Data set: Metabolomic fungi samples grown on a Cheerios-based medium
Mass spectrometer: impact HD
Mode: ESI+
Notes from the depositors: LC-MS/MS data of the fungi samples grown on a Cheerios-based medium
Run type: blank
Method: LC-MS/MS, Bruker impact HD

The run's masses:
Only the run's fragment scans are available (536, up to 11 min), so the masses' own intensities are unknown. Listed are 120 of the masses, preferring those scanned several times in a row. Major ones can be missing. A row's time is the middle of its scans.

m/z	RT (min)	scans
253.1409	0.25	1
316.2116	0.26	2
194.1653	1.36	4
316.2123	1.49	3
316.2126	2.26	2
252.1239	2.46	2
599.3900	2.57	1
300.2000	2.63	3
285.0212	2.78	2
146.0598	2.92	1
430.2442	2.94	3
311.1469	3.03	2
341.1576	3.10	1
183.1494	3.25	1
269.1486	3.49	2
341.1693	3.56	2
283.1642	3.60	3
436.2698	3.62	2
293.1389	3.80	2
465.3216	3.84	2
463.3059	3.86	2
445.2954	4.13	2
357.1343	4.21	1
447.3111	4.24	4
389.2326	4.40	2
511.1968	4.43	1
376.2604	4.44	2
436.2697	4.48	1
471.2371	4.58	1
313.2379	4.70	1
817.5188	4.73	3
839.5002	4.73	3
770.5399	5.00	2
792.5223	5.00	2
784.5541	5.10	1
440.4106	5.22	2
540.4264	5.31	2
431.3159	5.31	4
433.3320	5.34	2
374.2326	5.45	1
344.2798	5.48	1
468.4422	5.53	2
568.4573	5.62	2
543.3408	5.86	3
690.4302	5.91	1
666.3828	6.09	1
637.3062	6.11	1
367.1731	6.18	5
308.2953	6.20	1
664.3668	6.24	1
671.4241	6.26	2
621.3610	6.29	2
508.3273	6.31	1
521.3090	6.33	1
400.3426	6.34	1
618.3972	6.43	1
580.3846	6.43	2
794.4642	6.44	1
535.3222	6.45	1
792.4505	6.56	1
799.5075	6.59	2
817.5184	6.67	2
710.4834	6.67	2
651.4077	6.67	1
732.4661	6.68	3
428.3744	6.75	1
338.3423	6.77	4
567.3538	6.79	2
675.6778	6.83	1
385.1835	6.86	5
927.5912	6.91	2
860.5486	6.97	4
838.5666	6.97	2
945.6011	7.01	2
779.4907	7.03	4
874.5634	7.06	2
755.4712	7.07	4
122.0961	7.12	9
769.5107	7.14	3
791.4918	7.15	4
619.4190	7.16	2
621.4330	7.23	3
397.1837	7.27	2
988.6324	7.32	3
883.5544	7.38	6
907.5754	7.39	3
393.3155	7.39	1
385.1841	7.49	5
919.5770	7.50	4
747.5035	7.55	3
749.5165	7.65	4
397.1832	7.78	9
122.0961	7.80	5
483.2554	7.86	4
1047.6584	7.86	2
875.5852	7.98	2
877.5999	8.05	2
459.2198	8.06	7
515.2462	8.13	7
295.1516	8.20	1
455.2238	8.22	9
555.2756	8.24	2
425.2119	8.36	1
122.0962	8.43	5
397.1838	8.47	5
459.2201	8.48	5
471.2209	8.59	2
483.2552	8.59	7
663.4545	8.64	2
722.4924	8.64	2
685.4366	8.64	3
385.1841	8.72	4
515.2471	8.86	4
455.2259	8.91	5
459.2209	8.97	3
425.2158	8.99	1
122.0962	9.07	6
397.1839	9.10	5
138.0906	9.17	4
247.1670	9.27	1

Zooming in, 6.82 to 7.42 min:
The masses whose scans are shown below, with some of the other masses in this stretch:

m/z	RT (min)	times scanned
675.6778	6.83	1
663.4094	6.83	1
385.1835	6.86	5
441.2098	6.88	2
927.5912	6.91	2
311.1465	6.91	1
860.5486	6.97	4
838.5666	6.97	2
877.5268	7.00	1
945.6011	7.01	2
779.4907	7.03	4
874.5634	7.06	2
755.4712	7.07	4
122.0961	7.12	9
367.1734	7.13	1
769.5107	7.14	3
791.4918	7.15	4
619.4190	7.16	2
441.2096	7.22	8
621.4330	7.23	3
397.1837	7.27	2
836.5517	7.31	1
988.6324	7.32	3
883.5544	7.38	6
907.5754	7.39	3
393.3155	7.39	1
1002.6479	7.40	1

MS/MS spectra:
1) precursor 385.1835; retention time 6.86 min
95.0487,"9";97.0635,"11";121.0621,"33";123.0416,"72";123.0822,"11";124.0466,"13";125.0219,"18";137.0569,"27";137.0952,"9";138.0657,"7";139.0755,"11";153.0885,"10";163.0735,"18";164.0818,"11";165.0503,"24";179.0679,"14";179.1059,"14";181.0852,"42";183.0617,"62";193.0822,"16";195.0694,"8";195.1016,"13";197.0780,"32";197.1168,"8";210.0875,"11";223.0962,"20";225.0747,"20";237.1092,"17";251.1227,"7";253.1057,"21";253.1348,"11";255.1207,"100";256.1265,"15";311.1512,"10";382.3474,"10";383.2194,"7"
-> Peaks explained: 183.0617 C7H12NaO4+, 181.0852 C10H13O3+, 121.0621 C6H10NaO+. Ion formula probably C17H30NaO8+.

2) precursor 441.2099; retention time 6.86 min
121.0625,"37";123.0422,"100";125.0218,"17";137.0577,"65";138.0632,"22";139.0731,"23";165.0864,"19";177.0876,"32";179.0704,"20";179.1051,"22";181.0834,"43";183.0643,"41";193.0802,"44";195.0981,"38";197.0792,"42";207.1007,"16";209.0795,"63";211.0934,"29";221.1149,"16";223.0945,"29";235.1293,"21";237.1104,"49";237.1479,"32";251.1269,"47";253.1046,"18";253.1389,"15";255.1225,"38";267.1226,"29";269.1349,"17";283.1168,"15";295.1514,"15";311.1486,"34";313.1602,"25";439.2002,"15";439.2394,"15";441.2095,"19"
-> Mass differences fit C6H10O4 to 295.1514. Likely formula C20H34O9 ([M+Na]+, ion C20H34NaO9+). A better scan would help confirm this.

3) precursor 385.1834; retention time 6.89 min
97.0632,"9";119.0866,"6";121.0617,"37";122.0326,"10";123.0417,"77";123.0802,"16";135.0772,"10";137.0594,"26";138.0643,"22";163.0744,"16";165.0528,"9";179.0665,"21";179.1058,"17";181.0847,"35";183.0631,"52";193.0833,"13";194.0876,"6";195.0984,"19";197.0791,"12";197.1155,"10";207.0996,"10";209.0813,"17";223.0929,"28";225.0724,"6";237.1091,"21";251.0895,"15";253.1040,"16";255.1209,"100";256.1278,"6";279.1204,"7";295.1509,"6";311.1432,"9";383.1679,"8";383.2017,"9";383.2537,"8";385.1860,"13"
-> Ion formula probably C17H30NaO8+.

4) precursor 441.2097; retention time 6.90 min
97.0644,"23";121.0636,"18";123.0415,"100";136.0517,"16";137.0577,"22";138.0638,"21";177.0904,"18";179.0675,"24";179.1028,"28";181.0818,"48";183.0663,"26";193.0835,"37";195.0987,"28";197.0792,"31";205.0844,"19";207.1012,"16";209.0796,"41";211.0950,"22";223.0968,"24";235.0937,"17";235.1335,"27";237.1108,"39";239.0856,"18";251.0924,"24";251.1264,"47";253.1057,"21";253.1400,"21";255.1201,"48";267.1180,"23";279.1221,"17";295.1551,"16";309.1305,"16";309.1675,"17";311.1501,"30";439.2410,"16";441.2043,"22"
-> Mass differences fit C5H8O4 to 309.1675. Likely formula C20H34O9 ([M+Na]+, ion C20H34NaO9+). A better scan would help confirm this.

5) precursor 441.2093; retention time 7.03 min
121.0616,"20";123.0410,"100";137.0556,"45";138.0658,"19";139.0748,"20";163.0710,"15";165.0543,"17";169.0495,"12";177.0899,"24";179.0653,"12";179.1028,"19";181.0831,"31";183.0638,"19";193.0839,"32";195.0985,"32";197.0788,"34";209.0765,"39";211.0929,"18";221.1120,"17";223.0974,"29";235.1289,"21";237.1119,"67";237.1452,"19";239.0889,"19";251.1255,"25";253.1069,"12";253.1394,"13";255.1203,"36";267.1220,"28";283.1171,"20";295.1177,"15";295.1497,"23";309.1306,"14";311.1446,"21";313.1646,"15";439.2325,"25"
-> Mass differences fit C6H10O4 to 295.1497. Likely formula C20H34O9 ([M+Na]+, ion C20H34NaO9+). A better scan would help confirm this.

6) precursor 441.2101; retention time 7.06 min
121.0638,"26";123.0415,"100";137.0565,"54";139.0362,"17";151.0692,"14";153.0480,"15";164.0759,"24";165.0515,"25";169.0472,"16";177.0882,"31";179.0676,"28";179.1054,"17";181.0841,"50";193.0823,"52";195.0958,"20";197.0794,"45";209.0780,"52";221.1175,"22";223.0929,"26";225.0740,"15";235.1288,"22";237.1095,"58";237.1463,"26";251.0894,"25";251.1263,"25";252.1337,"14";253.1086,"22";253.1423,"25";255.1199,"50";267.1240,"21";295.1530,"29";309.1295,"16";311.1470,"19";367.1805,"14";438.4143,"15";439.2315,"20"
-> Mass differences fit C6H10O4 to 295.1530. Likely formula C20H34O9 ([M+Na]+, ion C20H34NaO9+). A better scan would help confirm this.

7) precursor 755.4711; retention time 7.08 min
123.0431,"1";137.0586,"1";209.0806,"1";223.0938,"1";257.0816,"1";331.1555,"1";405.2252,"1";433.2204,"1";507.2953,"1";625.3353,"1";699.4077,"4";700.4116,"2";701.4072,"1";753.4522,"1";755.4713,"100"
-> Mass differences fit C4H8 to 699.4077. Ranked ion formulas (unconfirmed): C42H68NaO10+ 0.18.

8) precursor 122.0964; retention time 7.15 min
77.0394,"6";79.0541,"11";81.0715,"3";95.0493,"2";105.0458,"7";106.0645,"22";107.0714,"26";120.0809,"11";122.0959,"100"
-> Mass differences fit C2H7N to 77.0394. Likely formula C8H11N ([M+H]+, ion C8H12N+).

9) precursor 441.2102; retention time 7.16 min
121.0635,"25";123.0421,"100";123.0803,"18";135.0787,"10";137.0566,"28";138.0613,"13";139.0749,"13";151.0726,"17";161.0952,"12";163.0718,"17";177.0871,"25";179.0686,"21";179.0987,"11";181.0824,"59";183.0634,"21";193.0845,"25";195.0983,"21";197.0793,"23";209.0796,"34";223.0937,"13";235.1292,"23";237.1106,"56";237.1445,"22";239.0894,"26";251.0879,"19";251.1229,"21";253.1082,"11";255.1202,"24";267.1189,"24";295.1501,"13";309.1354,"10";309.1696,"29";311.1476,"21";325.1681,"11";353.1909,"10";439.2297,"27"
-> Mass differences fit C5H8O4 to 309.1696, C6H10O4 to 295.1501. Assigned ions: 309.1696 C17H25O5+, 239.0894 C12H15O5+, 237.1106 C13H17O4+. Ion formula probably C22H33O9+. Some main peaks are unassigned, so the spectrum may be mixed.

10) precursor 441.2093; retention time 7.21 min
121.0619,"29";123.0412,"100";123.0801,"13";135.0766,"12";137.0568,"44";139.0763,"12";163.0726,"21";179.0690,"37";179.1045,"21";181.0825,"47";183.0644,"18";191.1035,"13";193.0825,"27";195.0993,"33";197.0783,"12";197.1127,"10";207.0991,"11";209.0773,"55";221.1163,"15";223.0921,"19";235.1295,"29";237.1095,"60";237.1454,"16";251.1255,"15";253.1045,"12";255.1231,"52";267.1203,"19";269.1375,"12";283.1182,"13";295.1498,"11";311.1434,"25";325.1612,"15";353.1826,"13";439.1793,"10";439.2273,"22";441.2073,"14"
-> Mass differences fit C6H10O4 to 295.1498. Likely formula C20H34O9 ([M+Na]+, ion C20H34NaO9+). A better scan would help confirm this.

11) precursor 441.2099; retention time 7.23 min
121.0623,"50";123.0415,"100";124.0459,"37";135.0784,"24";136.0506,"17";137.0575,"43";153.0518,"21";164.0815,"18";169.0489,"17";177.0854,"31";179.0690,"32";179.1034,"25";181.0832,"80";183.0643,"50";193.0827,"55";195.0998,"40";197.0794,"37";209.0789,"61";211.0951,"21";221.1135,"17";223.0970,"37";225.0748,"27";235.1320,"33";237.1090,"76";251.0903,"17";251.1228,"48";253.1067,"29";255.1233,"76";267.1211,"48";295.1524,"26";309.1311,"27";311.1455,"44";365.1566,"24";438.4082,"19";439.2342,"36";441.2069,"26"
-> Mass differences fit C6H10O4 to 295.1524. Likely formula C20H34O9 ([M+Na]+, ion C20H34NaO9+). A better scan would help confirm this.

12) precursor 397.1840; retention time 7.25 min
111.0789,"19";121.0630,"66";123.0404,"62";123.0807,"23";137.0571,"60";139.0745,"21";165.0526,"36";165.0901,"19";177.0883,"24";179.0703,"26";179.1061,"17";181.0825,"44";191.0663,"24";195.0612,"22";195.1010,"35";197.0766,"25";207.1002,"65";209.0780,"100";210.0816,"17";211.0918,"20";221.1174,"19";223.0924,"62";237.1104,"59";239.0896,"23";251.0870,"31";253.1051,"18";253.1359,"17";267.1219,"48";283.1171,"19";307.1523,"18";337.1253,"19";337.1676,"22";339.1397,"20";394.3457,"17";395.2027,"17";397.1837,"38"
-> Likely formula C18H30O8 ([M+Na]+, ion C18H30NaO8+). A better scan would help confirm this.

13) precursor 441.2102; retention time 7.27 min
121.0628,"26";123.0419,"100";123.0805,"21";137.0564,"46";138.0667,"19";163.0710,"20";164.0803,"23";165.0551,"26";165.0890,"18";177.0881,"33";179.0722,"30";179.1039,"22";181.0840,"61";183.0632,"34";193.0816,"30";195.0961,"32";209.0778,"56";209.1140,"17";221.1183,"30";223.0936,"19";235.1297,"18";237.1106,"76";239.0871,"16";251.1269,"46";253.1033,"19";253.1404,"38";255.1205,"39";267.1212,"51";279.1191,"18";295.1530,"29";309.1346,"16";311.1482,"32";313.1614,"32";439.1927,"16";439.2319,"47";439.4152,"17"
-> Mass differences fit C6H10O4 to 295.1530. Likely formula C20H34O9 ([M+Na]+, ion C20H34NaO9+). A better scan would help confirm this.

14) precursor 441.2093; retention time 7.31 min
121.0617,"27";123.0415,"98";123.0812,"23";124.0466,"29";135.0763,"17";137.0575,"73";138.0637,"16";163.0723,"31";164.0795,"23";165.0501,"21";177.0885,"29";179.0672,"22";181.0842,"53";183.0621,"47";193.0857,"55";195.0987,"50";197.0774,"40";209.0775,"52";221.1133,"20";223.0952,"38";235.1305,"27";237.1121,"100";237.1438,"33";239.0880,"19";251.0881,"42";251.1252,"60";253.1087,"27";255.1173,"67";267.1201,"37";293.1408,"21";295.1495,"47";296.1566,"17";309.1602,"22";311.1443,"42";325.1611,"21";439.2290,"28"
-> Mass differences fit C6H10O4 to 295.1495. Ion formula probably C20H34NaO9+. A better scan would help confirm this.

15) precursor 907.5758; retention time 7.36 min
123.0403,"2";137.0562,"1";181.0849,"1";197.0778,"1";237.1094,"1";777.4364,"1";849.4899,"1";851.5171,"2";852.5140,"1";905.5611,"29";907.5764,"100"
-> Ion formula probably C48H84NaO14+. A better scan would help confirm this.

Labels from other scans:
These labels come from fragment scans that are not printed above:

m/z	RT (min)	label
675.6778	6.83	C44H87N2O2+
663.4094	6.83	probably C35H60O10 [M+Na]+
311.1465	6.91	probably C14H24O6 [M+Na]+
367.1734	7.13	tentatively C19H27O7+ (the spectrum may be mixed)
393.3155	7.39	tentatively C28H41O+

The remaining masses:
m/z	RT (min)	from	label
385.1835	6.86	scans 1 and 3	tentatively C17H30NaO8+
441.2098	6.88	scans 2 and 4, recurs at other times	probably C20H34O9 [M+Na]+ (perhaps background, or a peak's tail)
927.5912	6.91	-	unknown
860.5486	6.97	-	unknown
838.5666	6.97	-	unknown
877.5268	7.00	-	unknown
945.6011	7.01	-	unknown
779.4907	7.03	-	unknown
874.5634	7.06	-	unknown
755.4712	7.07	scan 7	unknown
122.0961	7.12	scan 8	probably C8H11N [M+H]+
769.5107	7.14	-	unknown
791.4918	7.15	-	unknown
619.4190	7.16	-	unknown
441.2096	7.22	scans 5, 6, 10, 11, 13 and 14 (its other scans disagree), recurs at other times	probably C20H34O9 [M+Na]+ (perhaps background, or a peak's tail)
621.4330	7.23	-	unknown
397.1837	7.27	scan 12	probably C18H30O8 [M+Na]+
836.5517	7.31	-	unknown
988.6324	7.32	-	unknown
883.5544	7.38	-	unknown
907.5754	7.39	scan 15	tentatively C48H84NaO14+
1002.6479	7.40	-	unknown